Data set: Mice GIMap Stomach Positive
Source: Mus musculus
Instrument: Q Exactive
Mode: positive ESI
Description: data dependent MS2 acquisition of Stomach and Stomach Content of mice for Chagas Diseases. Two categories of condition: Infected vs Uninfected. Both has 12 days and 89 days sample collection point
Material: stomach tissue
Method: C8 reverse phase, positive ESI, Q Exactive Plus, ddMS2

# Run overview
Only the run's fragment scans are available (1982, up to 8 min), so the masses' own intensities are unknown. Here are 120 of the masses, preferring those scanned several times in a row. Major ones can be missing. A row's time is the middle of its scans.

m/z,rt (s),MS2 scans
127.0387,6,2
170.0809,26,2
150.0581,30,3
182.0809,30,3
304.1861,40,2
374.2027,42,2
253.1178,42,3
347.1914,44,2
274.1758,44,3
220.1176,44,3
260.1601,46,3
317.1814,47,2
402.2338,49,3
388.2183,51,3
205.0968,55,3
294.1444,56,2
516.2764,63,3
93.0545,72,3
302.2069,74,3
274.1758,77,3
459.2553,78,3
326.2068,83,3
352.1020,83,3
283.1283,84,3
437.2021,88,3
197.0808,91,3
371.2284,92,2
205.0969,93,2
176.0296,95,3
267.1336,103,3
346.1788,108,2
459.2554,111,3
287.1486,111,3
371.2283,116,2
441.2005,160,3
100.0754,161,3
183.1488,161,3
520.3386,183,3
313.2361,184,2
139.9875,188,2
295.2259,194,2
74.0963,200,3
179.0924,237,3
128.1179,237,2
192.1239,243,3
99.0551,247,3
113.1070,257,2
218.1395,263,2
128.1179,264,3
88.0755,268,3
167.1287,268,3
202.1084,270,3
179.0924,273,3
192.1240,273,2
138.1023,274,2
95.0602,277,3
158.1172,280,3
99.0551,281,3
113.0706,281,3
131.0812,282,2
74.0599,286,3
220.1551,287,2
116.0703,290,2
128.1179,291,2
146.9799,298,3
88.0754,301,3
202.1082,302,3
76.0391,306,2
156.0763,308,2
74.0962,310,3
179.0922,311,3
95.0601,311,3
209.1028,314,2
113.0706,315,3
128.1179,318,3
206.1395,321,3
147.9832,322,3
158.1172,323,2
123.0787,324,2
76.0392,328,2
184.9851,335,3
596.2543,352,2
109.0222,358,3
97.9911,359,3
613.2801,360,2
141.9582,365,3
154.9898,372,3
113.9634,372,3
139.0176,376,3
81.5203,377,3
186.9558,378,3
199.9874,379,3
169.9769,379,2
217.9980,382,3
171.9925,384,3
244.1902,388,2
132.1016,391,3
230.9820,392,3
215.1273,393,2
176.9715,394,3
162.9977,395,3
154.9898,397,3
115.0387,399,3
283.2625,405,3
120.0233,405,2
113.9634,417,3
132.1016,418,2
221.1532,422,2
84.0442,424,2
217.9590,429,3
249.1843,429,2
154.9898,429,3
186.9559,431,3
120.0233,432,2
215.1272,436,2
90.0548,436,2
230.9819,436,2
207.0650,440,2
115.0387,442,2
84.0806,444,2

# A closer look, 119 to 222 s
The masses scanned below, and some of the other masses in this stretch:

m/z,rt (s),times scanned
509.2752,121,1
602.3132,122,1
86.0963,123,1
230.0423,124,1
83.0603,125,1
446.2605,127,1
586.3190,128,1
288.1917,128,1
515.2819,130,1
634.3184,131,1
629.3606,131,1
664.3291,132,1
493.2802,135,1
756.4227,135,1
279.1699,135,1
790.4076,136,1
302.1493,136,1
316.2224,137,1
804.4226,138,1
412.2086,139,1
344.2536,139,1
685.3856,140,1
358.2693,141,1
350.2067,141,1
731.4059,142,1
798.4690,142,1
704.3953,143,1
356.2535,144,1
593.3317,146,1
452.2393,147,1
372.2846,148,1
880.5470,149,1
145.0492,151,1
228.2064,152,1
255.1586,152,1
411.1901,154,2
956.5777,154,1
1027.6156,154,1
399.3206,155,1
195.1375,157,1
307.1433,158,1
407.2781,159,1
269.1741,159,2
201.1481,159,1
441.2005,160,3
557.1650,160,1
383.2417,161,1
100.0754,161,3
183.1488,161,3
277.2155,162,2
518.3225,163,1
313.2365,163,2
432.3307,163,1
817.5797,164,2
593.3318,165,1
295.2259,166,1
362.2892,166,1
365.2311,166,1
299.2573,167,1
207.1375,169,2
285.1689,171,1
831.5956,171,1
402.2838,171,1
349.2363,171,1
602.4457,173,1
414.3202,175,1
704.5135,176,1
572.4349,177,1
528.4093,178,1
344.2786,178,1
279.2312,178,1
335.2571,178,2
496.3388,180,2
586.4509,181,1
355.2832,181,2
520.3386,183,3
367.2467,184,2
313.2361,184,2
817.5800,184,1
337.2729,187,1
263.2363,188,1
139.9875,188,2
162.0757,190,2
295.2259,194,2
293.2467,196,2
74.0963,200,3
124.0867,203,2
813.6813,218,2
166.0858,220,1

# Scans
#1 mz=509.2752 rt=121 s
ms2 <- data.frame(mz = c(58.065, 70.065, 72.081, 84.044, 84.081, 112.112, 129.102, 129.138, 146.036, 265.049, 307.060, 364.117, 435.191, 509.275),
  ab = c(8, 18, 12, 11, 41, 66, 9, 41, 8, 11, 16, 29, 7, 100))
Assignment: Ion formula probably C28H37N4O5+.
Peak formulas, by exact mass:
58.065 = C3H8N+
70.065 = C4H8N+
72.081 = C4H10N+
84.044 = C4H6NO+
84.081 = C5H10N+
112.112 = C7H14N+
129.102 = C6H13N2O+
129.138 = C7H17N2+
146.036 = C9H6O2+•
265.049 = C16H9O4+
307.060 = C18H11O5+
364.117 = C21H18NO5+
435.191 = C25H27N2O5+ (loss of C3H10N2)
509.275 = C28H37N4O5+ (precursor)

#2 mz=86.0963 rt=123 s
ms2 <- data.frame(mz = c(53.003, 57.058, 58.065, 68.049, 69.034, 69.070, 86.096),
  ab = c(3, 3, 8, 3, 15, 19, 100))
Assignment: C5H12N+; most likely C5H11N as [M+H]+. No structure assigned.
Structure candidates for C5H11N [M+H]+, most likely first:
0.15 pentan-2-imine, CCCC(C)=N
0.10 Piperidine, C1CCNCC1
0.75 something else
Peak formulas, by exact mass:
58.065 = C3H8N+ (loss of C2H4)
69.070 = C5H9+ (loss of NH3)
86.096 = C5H12N+ (precursor)

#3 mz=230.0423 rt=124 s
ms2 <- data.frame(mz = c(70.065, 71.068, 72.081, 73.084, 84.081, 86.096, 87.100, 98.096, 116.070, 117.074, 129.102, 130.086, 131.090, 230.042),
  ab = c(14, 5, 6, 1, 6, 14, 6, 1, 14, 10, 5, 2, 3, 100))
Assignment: Ion formula probably C10H9NNaO4+. Another ion of the same compound would help confirm this.

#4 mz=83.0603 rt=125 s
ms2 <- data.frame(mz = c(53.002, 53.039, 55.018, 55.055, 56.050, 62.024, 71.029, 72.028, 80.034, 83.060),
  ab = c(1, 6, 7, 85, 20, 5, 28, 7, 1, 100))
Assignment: C4H7N2+; most likely C4H6N2 as [M+H]+. No structure assigned.

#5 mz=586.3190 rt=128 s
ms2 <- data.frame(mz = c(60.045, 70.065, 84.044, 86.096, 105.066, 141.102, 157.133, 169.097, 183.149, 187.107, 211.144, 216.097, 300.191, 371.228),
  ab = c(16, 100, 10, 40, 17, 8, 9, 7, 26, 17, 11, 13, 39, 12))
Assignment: C25H44N7O9+; most likely C25H43N7O9 as [M+H]+. No structure assigned. Likely class: Polypeptides.
Structure candidates for C25H43N7O9 [M+H]+, most likely first:
0.15 CC(C)CC(NC(=O)C1CCCN1C(=O)C(C)NC(=O)C(CCC(N)=O)NC(=O)C(N)CO)C(=O)NC(C)C(=O)O (in silico)
0.85 something else
Peak formulas, by exact mass:
60.045 = C2H6NO+
70.065 = C4H8N+
84.044 = C4H6NO+
86.096 = C5H12N+
105.066 = C3H9N2O2+
141.102 = C7H13N2O+
157.133 = C8H17N2O+
169.097 = C8H13N2O2+
183.149 = C10H19N2O+
187.107 = C8H15N2O3+
211.144 = C11H19N2O2+
216.097 = C8H14N3O4+
300.191 = C14H26N3O4+

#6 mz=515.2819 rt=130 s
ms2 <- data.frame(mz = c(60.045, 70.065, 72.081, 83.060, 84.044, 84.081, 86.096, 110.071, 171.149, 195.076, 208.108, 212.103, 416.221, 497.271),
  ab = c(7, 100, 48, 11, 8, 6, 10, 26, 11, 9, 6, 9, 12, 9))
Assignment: C22H39N6O8+; most likely C22H38N6O8 as [M+H]+. No structure assigned. Likely class: Polypeptides. A better scan would help confirm this.
Structure candidates for C22H38N6O8 [M+H]+, most likely first:
0.12 CC(C)CC(NC(=O)C(C)NC(=O)C1CCCN1)C(=O)NC(CO)C(=O)NC(CCC(N)=O)C(=O)O (in silico)
0.88 something else
Peak formulas, by exact mass:
60.045 = C2H6NO+
70.065 = C4H8N+
72.081 = C4H10N+
83.060 = C4H7N2+
84.044 = C4H6NO+
84.081 = C5H10N+
86.096 = C5H12N+
110.071 = C5H8N3+
171.149 = C9H19N2O+
195.076 = C9H11N2O3+
208.108 = C10H14N3O2+
212.103 = C9H14N3O3+
497.271 = C22H37N6O7+ (loss of H2O)

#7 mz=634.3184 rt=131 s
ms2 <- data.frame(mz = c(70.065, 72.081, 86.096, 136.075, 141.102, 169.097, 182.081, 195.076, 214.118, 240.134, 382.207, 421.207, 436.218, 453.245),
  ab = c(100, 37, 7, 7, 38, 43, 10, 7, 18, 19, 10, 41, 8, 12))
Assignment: C29H44N7O9+; most likely C29H43N7O9 as [M+H]+. No structure assigned. Likely class: Polypeptides.
Structure candidates for C29H43N7O9 [M+H]+, most likely first:
0.17 CC(NC(=O)C(C)NC(=O)C1CCCN1C(=O)C(CC(N)=O)NC(=O)C(N)C(C)C)C(=O)NC(Cc1ccc(O)cc1)C(=O)O (in silico)
0.83 something else
Peak formulas, by exact mass:
70.065 = C4H8N+
72.081 = C4H10N+
86.096 = C5H12N+
136.075 = C8H10NO+
141.102 = C7H13N2O+
169.097 = C8H13N2O2+
182.081 = C9H12NO3+
195.076 = C9H11N2O3+
214.118 = C9H16N3O3+
240.134 = C11H18N3O3+
421.207 = C20H29N4O6+
436.218 = C20H30N5O6+
453.245 = C20H33N6O6+

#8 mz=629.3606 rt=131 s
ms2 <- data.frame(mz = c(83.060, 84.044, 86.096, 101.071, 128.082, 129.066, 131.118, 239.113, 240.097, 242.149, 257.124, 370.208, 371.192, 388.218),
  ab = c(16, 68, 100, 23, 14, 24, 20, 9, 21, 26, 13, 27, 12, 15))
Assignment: C27H49N8O9+; most likely C27H48N8O9 as [M+H]+. No structure assigned. Likely class: Polypeptides.
Peak formulas, by exact mass:
83.060 = C4H7N2+
84.044 = C4H6NO+
86.096 = C5H12N+
101.071 = C4H9N2O+
128.082 = C5H10N3O+
129.066 = C5H9N2O2+
131.118 = C6H15N2O+
239.113 = C10H15N4O3+
240.097 = C10H14N3O4+
242.149 = C11H20N3O3+
257.124 = C10H17N4O4+
371.192 = C16H27N4O6+
388.218 = C16H30N5O6+

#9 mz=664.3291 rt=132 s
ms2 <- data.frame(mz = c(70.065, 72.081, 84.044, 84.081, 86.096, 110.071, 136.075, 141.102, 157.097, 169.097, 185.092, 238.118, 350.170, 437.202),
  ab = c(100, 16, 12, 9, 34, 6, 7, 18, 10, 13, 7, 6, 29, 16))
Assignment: C30H46N7O10+; most likely C30H45N7O10 as [M+H]+. No structure assigned. Likely class: Polypeptides.
Structure candidates for C30H45N7O10 [M+H]+, most likely first:
0.17 CC(C)CC(N)C(=O)NC(CC(N)=O)C(=O)NC(CO)C(=O)N1CCCC1C(=O)NC(C)C(=O)NC(Cc1ccc(O)cc1)C(=O)O (in silico)
0.83 something else
Peak formulas, by exact mass:
70.065 = C4H8N+
72.081 = C4H10N+
84.044 = C4H6NO+
84.081 = C5H10N+
86.096 = C5H12N+
110.071 = C5H8N3+
136.075 = C8H10NO+
141.102 = C7H13N2O+
157.097 = C7H13N2O2+
169.097 = C8H13N2O2+
185.092 = C8H13N2O3+
238.118 = C11H16N3O3+
350.170 = C17H24N3O5+
437.202 = C20H29N4O7+

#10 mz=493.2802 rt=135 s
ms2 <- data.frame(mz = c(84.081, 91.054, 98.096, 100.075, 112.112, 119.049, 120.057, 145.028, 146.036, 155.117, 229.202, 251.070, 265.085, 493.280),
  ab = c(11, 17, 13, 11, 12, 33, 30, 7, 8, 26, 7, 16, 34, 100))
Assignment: C28H37N4O4+; most likely C28H36N4O4 as [M+H]+. No structure assigned.
Structure candidates for C28H36N4O4 [M+H]+, most likely first:
0.24 O=C1C2c3cc(ccc3OC2c2ccc(O)cc2)C2CC(O)=NCCCN1CCCCNCCCN2
0.20 O=C1CC2NCCCNCCCCN(CCCN1)C(=O)C=Cc1ccc(O)c(c1)Oc1ccc2cc1
0.06 O=C1CC2NCCCNCCCCN(CCCN1)C(=O)C1c3c(cccc32)OC1c1ccc(O)cc1
0.03 O=C1CC2NCCCCNCCCN(CCCN1)C(=O)C1c3cc2ccc3OC1c1ccc(O)cc1
0.47 something else
Peak formulas, by exact mass:
84.081 = C5H10N+
91.054 = C7H7+
98.096 = C6H12N+
100.075 = C5H10NO+
112.112 = C7H14N+
119.049 = C8H7O+
120.057 = C8H8O+•
145.028 = C9H5O2+
146.036 = C9H6O2+•
155.117 = C8H15N2O+
229.202 = C11H25N4O+
251.070 = C16H11O3+
265.085 = C17H13O3+
493.280 = C28H37N4O4+ (precursor)

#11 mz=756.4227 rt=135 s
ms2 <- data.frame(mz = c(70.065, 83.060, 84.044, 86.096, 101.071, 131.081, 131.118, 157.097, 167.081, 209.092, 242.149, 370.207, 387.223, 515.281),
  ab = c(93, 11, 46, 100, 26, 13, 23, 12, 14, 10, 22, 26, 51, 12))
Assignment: C33H58N9O11+; most likely C33H57N9O11 as [M+H]+. No structure assigned. Likely class: Polypeptides.
Peak formulas, by exact mass:
70.065 = C4H8N+
83.060 = C4H7N2+
84.044 = C4H6NO+
86.096 = C5H12N+
101.071 = C4H9N2O+
131.081 = C5H11N2O2+
131.118 = C6H15N2O+
157.097 = C7H13N2O2+
167.081 = C8H11N2O2+
209.092 = C10H13N2O3+
242.149 = C11H20N3O3+
515.281 = C22H39N6O8+

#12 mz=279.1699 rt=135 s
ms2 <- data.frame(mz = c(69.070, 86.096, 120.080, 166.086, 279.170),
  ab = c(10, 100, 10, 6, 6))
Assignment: Likely H-Ile-Phe, CCC(C)C(N)C(=O)NC(Cc1ccccc1)C(=O)O or a close isomer (C15H22N2O3, [M+H]+). Likely class: Carboxylic acids and derivatives.
Peak formulas, by exact mass:
69.070 = C5H9+
86.096 = C5H12N+
120.080 = C8H10N+
166.086 = C9H12NO2+
279.170 = C15H23N2O3+ (precursor)

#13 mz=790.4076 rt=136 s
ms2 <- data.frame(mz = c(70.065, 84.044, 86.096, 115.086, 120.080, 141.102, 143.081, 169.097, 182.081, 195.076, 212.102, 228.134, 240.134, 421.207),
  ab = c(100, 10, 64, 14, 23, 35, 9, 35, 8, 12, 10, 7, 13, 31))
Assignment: Ion formula probably C36H56N9O11+.
Peak formulas, by exact mass:
70.065 = C4H8N+
84.044 = C4H6NO+
86.096 = C5H12N+
115.086 = C5H11N2O+
120.080 = C8H10N+
141.102 = C7H13N2O+
143.081 = C6H11N2O2+
169.097 = C8H13N2O2+
182.081 = C9H12NO3+
195.076 = C9H11N2O3+
212.102 = C9H14N3O3+
228.134 = C10H18N3O3+
240.134 = C11H18N3O3+

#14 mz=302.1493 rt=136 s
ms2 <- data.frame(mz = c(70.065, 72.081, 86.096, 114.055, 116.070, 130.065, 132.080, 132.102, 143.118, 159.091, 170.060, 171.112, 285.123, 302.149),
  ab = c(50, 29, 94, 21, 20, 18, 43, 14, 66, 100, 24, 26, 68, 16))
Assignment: Likely trp-pro, NC(Cc1c[nH]c2ccccc12)C(=O)N1CCCC1C(=O)O or a close isomer (C16H19N3O3, [M+H]+). Likely class: Carboxylic acids and derivatives.
Peak formulas, by exact mass:
70.065 = C4H8N+
72.081 = C4H10N+
86.096 = C5H12N+
114.055 = C5H8NO2+
116.070 = C5H10NO2+
130.065 = C9H8N+
132.080 = C9H10N+
132.102 = C6H14NO2+
143.118 = C7H15N2O+
159.091 = C10H11N2+
170.060 = C11H8NO+
171.112 = C8H15N2O2+
285.123 = C16H17N2O3+ (loss of NH3)
302.149 = C16H20N3O3+ (precursor)

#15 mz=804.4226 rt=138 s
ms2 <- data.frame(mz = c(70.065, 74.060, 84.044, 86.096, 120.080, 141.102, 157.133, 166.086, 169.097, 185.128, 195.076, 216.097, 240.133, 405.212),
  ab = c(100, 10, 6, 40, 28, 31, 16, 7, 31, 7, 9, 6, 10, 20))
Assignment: C37H58N9O11+; most likely C37H57N9O11 as [M+H]+. No structure assigned.
Peak formulas, by exact mass:
70.065 = C4H8N+
74.060 = C3H8NO+
84.044 = C4H6NO+
86.096 = C5H12N+
120.080 = C8H10N+
141.102 = C7H13N2O+
157.133 = C8H17N2O+
166.086 = C9H12NO2+
169.097 = C8H13N2O2+
185.128 = C9H17N2O2+
195.076 = C9H11N2O3+
216.097 = C8H14N3O4+
240.133 = C11H18N3O3+

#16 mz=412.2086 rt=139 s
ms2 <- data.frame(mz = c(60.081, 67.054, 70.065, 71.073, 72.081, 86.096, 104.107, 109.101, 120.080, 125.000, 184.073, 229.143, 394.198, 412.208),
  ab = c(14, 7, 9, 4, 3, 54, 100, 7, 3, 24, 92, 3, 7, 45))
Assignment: A weak lead: LPC 9:1;O, C17H34NO8P, [M+H]+.
Peak formulas, by exact mass:
60.081 = C3H10N+
67.054 = C5H7+
70.065 = C4H8N+
86.096 = C5H12N+
104.107 = C5H14NO+
109.101 = C8H13+
125.000 = C2H6O4P+
184.073 = C5H15NO4P+
394.198 = C17H33NO7P+ (loss of H2O)
412.208 = C17H35NO8P+ (precursor)

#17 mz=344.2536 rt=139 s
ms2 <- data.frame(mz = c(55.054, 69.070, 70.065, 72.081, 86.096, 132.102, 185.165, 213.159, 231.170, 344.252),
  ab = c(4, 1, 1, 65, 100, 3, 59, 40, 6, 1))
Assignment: C17H34N3O4+; most likely C17H33N3O4 as [M+H]+. No structure assigned. Likely class: Polypeptides.
Structure candidates for C17H33N3O4 [M+H]+, most likely first:
0.06 Val-Ile-Ile, CCC(C)C(NC(=O)C(NC(=O)C(N)C(C)C)C(C)CC)C(=O)O
0.04 Val-Ile-Leu, CCC(C)C(NC(=O)C(N)C(C)C)C(=O)NC(CC(C)C)C(=O)O
0.03 Val-Leu-Ile, CCC(C)C(NC(=O)C(CC(C)C)NC(=O)C(N)C(C)C)C(=O)O
0.87 something else
Peak formulas, by exact mass:
72.081 = C4H10N+
86.096 = C5H12N+
185.165 = C10H21N2O+
213.159 = C11H21N2O2+
231.170 = C11H23N2O3+
344.252 = C17H34N3O4+ (precursor)

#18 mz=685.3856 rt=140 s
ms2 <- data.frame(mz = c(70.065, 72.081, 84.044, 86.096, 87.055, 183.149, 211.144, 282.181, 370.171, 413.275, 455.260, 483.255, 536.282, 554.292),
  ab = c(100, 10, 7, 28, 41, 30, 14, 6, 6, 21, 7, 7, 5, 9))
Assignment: Fragments with one fitting formula: 87.055 C3H7N2O+, 86.096 C5H12N+, 84.044 C4H6NO+, 72.081 C4H10N+, 70.065 C4H8N+. Commonly read as 86.096 (leucine or isoleucine immonium), 70.065 (proline immonium), though other structures fit. No confident formula. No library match.

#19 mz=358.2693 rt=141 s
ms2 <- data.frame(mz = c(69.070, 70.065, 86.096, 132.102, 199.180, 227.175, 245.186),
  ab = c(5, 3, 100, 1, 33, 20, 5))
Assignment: C18H36N3O4+; most likely C18H35N3O4 as [M+H]+. No structure assigned.
Structure candidates for C18H35N3O4 [M+H]+, most likely first:
0.15 Leu-leu-leu, CC(C)CC(N)C(=O)NC(CC(C)C)C(=O)NC(CC(C)C)C(=O)O
0.04 Ile-Ile-Ile, CCC(C)C(N)C(=O)NC(C(=O)NC(C(=O)O)C(C)CC)C(C)CC
0.81 something else
Peak formulas, by exact mass:
69.070 = C5H9+
86.096 = C5H12N+
199.180 = C11H23N2O+
227.175 = C12H23N2O2+
245.186 = C12H25N2O3+

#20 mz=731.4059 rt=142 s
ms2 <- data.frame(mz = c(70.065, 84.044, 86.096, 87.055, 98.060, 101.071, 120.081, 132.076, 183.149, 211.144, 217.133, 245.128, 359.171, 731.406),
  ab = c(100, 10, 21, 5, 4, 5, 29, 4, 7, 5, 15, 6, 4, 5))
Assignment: [M+H]+ of C35H54N8O9; a weak lead is CC(C)CC(N)C(=O)N1CCCC1C(=O)NC(Cc1ccccc1)C(=O)NC(CC(N)=O)C(=O)NC(CCC(N)=O)C(=O)NC(CC(C)C)C(=O)O or something close to it. Likely class: Polypeptides.
Structure candidates for C35H54N8O9 [M+H]+, most likely first:
0.27 CC(C)CC(N)C(=O)N1CCCC1C(=O)NC(Cc1ccccc1)C(=O)NC(CC(N)=O)C(=O)NC(CCC(N)=O)C(=O)NC(CC(C)C)C(=O)O
0.73 something else
Peak formulas, by exact mass:
70.065 = C4H8N+
84.044 = C4H6NO+
86.096 = C5H12N+
87.055 = C3H7N2O+
101.071 = C4H9N2O+
120.081 = C8H10N+
132.076 = C4H10N3O2+
183.149 = C10H19N2O+
211.144 = C11H19N2O2+
217.133 = C13H17N2O+
245.128 = C14H17N2O2+
731.406 = C35H55N8O9+ (precursor)

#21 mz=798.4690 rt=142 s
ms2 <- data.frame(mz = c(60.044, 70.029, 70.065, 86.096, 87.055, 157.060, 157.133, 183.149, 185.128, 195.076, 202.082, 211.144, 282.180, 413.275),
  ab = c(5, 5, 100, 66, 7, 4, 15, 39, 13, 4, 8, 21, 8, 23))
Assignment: Ion formula probably C36H64N9O11+.
Peak formulas, by exact mass:
60.044 = C2H6NO+
70.029 = C3H4NO+
70.065 = C4H8N+
86.096 = C5H12N+
87.055 = C3H7N2O+
157.060 = C6H9N2O3+
157.133 = C8H17N2O+
183.149 = C10H19N2O+
185.128 = C9H17N2O2+
195.076 = C9H11N2O3+
202.082 = C7H12N3O4+
211.144 = C11H19N2O2+
282.180 = C14H24N3O3+

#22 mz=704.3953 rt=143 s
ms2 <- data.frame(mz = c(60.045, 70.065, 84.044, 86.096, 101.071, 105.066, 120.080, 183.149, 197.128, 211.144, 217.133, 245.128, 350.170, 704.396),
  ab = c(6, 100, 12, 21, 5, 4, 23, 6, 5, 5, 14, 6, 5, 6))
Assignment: [M+H]+ of C34H53N7O9; a weak lead is CC(C)CC(N)C(=O)N1CCCC1C(=O)NC(Cc1ccccc1)C(=O)NC(CO)C(=O)NC(CCC(N)=O)C(=O)NC(CC(C)C)C(=O)O or something close to it. Likely class: Polypeptides.
Peak formulas, by exact mass:
60.045 = C2H6NO+
70.065 = C4H8N+
84.044 = C4H6NO+
86.096 = C5H12N+
101.071 = C4H9N2O+
105.066 = C3H9N2O2+
120.080 = C8H10N+
183.149 = C10H19N2O+
197.128 = C10H17N2O2+
211.144 = C11H19N2O2+
217.133 = C13H17N2O+
245.128 = C14H17N2O2+
350.170 = C17H24N3O5+
704.396 = C34H54N7O9+ (precursor)

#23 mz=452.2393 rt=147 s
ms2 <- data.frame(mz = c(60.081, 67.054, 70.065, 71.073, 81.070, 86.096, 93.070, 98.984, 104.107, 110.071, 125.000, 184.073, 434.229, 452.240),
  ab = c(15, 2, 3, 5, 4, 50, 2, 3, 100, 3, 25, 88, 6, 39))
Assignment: C20H39NO8P+; most likely C20H38NO8P as [M+H]+. No structure assigned. Likely class: Glycerophospholipids.
Peak formulas, by exact mass:
60.081 = C3H10N+
86.096 = C5H12N+
104.107 = C5H14NO+
125.000 = C2H6O4P+
184.073 = C5H15NO4P+
434.229 = C20H37NO7P+ (loss of H2O)
452.240 = C20H39NO8P+ (precursor)

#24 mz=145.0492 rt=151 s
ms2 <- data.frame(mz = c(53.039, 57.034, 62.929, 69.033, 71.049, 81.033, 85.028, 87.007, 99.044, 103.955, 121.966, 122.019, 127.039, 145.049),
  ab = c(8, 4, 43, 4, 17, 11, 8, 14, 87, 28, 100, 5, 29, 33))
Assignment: The ion is C6H9O4+.

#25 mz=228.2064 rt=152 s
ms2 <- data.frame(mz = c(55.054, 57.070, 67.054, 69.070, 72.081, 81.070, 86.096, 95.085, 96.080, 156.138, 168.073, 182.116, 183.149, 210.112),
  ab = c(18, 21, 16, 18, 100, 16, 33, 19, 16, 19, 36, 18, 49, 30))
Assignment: The ion is C12H26N3O+. A better scan would help confirm this.
Peak formulas, by exact mass:
55.054 = C4H7+
57.070 = C4H9+
67.054 = C5H7+
69.070 = C5H9+
72.081 = C4H10N+
81.070 = C6H9+
86.096 = C5H12N+
95.085 = C7H11+
96.080 = C6H10N+
156.138 = C9H18NO+ (loss of C3H8N2)
183.149 = C10H19N2O+ (loss of C2H7N)

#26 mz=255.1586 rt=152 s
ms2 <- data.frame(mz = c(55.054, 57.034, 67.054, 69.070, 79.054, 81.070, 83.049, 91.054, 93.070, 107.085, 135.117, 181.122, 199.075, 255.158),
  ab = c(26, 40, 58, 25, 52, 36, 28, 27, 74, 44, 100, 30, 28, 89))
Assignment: C14H23O4+; most likely C14H22O4 as [M+H]+. No structure assigned.
Peak formulas, by exact mass:
55.054 = C4H7+
57.034 = C3H5O+
67.054 = C5H7+
69.070 = C5H9+
79.054 = C6H7+
81.070 = C6H9+
83.049 = C5H7O+
91.054 = C7H7+
93.070 = C7H9+
107.085 = C8H11+
135.117 = C10H15+
181.122 = C11H17O2+ (loss of C3H6O2)
255.158 = C14H23O4+ (precursor)

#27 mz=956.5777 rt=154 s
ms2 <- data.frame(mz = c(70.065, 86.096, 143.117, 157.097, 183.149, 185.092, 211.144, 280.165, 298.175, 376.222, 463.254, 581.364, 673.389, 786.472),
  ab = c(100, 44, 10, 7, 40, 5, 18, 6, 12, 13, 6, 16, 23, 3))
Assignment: Ion formula probably C48H78N9O11+.
Peak formulas, by exact mass:
70.065 = C4H8N+
86.096 = C5H12N+
143.117 = C7H15N2O+
157.097 = C7H13N2O2+
183.149 = C10H19N2O+
185.092 = C8H13N2O3+
211.144 = C11H19N2O2+
280.165 = C14H22N3O3+
298.175 = C14H24N3O4+
376.222 = C20H30N3O4+

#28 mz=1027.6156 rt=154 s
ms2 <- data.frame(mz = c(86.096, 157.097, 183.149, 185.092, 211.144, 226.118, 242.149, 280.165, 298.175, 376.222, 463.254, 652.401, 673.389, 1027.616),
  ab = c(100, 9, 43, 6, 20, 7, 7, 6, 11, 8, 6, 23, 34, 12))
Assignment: Ion formula probably C51H83N10O12+.
Peak formulas, by exact mass:
86.096 = C5H12N+
157.097 = C7H13N2O2+
183.149 = C10H19N2O+
185.092 = C8H13N2O3+
211.144 = C11H19N2O2+
226.118 = C10H16N3O3+
242.149 = C11H20N3O3+
280.165 = C14H22N3O3+
298.175 = C14H24N3O4+
376.222 = C20H30N3O4+
1027.616 = C51H83N10O12+ (precursor)

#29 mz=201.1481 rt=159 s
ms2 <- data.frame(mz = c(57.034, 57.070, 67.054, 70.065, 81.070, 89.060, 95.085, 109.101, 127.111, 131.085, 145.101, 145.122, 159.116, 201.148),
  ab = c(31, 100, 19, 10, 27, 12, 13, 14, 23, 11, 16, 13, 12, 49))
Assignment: Fragments with one fitting formula: 145.122 C8H17O2+, 127.111 C8H15O+, 109.101 C8H13+, 95.085 C7H11+, 89.060 C4H9O2+, 81.070 C6H9+, 67.054 C5H7+, 57.070 C4H9+, 57.034 C3H5O+. No confident formula. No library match.

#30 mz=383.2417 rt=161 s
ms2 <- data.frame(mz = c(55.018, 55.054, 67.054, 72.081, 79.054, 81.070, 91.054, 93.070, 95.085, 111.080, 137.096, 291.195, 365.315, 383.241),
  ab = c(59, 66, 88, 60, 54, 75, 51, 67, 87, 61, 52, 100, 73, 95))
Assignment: Fragments with one fitting formula: 137.096 C9H13O+, 111.080 C7H11O+, 95.085 C7H11+, 93.070 C7H9+, 91.054 C7H7+, 81.070 C6H9+, 79.054 C6H7+, 72.081 C4H10N+, 67.054 C5H7+, 55.054 C4H7+, 55.018 C3H3O+. Commonly read as 91.054 (benzyl or tropylium), though other structures fit. No confident formula. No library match.

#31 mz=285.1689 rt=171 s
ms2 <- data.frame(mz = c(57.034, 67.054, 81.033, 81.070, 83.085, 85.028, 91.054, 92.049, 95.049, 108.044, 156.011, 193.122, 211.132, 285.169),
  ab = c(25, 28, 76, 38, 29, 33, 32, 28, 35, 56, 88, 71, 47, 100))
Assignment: C15H25O5+; most likely C15H24O5 as [M+H]+. No structure assigned.
Structure candidates for C15H24O5 [M+H]+, most likely first:
0.11 O=C(CCCCCCCc1ccco1)OCC(O)CO (in silico)
0.10 CCC=CCC1C(=O)CCC1CC(=O)OCC(O)CO
0.79 something else
Peak formulas, by exact mass:
57.034 = C3H5O+
67.054 = C5H7+
81.033 = C5H5O+
81.070 = C6H9+
83.085 = C6H11+
85.028 = C4H5O2+
91.054 = C7H7+
95.049 = C6H7O+
193.122 = C12H17O2+ (loss of C3H8O3)
211.132 = C12H19O3+ (loss of C3H6O2)
285.169 = C15H25O5+ (precursor)

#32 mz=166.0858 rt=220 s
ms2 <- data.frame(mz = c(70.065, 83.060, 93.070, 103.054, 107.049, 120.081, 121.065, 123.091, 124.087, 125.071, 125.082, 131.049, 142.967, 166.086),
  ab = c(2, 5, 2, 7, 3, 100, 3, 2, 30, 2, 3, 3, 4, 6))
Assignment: Likely Phenylalanine, NC(Cc1ccccc1)C(=O)O (C9H11NO2, [M+H]+). Likely class: Carboxylic acids and derivatives.
Structure candidates for C9H11NO2 [M+H]+, most likely first:
0.89 Phenylalanine, NC(Cc1ccccc1)C(=O)O
0.11 something else
Peak formulas, by exact mass:
103.054 = C8H7+ (loss of CH5NO2)
120.081 = C8H10N+ phenylalanine immonium
166.086 = C9H12NO2+ (precursor)

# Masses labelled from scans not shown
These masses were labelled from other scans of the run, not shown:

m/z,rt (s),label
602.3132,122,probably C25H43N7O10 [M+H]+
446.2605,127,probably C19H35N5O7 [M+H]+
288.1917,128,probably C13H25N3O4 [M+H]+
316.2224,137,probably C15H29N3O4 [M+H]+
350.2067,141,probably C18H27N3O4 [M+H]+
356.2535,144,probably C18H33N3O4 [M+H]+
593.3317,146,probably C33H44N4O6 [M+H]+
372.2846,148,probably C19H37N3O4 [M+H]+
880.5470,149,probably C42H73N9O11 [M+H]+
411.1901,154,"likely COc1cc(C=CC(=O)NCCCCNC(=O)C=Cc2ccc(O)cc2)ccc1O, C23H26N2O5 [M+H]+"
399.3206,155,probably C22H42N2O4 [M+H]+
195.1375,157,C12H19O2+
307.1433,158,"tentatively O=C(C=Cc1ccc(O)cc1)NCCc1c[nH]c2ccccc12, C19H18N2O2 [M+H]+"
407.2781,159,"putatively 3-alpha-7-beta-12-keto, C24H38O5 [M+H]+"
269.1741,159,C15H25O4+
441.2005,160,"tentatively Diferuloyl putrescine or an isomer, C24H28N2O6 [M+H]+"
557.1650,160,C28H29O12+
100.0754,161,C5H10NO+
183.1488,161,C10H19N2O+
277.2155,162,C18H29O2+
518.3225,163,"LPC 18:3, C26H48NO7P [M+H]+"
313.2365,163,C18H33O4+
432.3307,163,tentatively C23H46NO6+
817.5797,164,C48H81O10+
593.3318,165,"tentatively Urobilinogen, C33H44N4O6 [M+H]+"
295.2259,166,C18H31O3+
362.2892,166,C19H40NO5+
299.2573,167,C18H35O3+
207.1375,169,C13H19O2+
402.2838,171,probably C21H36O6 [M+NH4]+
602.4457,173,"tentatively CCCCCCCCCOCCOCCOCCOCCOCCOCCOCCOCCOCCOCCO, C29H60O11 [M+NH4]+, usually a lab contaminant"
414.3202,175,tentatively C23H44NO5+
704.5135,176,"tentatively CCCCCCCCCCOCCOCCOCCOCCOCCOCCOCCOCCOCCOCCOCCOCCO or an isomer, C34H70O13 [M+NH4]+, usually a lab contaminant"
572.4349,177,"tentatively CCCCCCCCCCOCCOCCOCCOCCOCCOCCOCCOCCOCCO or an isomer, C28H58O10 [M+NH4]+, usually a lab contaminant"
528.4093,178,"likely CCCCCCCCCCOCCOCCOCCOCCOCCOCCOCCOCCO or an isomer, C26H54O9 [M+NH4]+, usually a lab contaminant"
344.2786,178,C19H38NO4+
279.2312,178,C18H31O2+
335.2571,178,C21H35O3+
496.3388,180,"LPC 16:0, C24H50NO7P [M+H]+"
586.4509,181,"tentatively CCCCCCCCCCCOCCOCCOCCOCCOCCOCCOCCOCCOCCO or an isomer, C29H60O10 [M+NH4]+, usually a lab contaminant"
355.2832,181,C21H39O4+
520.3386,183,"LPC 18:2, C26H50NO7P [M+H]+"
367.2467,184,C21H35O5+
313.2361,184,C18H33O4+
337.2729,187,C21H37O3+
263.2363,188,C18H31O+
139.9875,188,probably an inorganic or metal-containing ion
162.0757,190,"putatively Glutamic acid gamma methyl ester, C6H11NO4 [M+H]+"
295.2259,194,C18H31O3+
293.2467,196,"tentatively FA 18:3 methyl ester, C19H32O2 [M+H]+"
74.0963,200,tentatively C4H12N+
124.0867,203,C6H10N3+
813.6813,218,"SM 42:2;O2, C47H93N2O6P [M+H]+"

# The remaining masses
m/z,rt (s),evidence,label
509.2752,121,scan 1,tentatively C28H37N4O5+
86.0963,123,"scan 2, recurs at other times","probably C5H11N [M+H]+ (perhaps background, or a peak's tail)"
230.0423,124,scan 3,tentatively C10H9NNaO4+
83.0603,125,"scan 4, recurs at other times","probably C4H6N2 [M+H]+ (perhaps background, or a peak's tail)"
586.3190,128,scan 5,probably C25H43N7O9 [M+H]+
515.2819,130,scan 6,probably C22H38N6O8 [M+H]+
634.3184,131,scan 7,probably C29H43N7O9 [M+H]+
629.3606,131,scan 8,probably C27H48N8O9 [M+H]+
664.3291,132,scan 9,probably C30H45N7O10 [M+H]+
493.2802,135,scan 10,probably C28H36N4O4 [M+H]+
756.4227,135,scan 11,probably C33H57N9O11 [M+H]+
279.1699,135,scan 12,"likely H-Ile-Phe or an isomer, C15H22N2O3 [M+H]+"
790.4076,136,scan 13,tentatively C36H56N9O11+
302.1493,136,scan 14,"likely trp-pro or an isomer, C16H19N3O3 [M+H]+"
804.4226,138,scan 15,probably C37H57N9O11 [M+H]+
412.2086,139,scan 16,"tentatively LPC 9:1;O, C17H34NO8P [M+H]+"
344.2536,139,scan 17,probably C17H33N3O4 [M+H]+
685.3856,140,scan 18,unassigned
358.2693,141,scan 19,probably C18H35N3O4 [M+H]+
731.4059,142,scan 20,"tentatively CC(C)CC(N)C(=O)N1CCCC1C(=O)NC(Cc1ccccc1)C(=O)NC(CC(N)=O)C(=O)NC(CCC(N)=O)C(=O)NC(CC(C)C)C(=O)O or an isomer, C35H54N8O9 [M+H]+"
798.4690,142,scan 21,tentatively C36H64N9O11+
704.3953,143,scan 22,"tentatively CC(C)CC(N)C(=O)N1CCCC1C(=O)NC(Cc1ccccc1)C(=O)NC(CO)C(=O)NC(CCC(N)=O)C(=O)NC(CC(C)C)C(=O)O or an isomer, C34H53N7O9 [M+H]+"
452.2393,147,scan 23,probably C20H38NO8P [M+H]+
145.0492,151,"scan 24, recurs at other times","probably C6H9O4+ (perhaps background, or a peak's tail)"
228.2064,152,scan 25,probably C12H26N3O+
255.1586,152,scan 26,probably C14H22O4 [M+H]+
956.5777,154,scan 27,tentatively C48H78N9O11+
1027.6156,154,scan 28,tentatively C51H83N10O12+
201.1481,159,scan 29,unassigned
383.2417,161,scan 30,unassigned
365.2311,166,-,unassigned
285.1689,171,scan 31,probably C15H24O5 [M+H]+
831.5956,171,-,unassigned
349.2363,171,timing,probably [M+H-2H2O]+ of the molecule that gives 402.2838 (C21H36O6)
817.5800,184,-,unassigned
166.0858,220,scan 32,"likely Phenylalanine, C9H11NO2 [M+H]+"

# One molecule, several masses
- At 171 s, 2 masses probably come from one molecule, C21H36O6: 402.2838 [M+NH4]+ and 349.2363 [M+H-2H2O]+.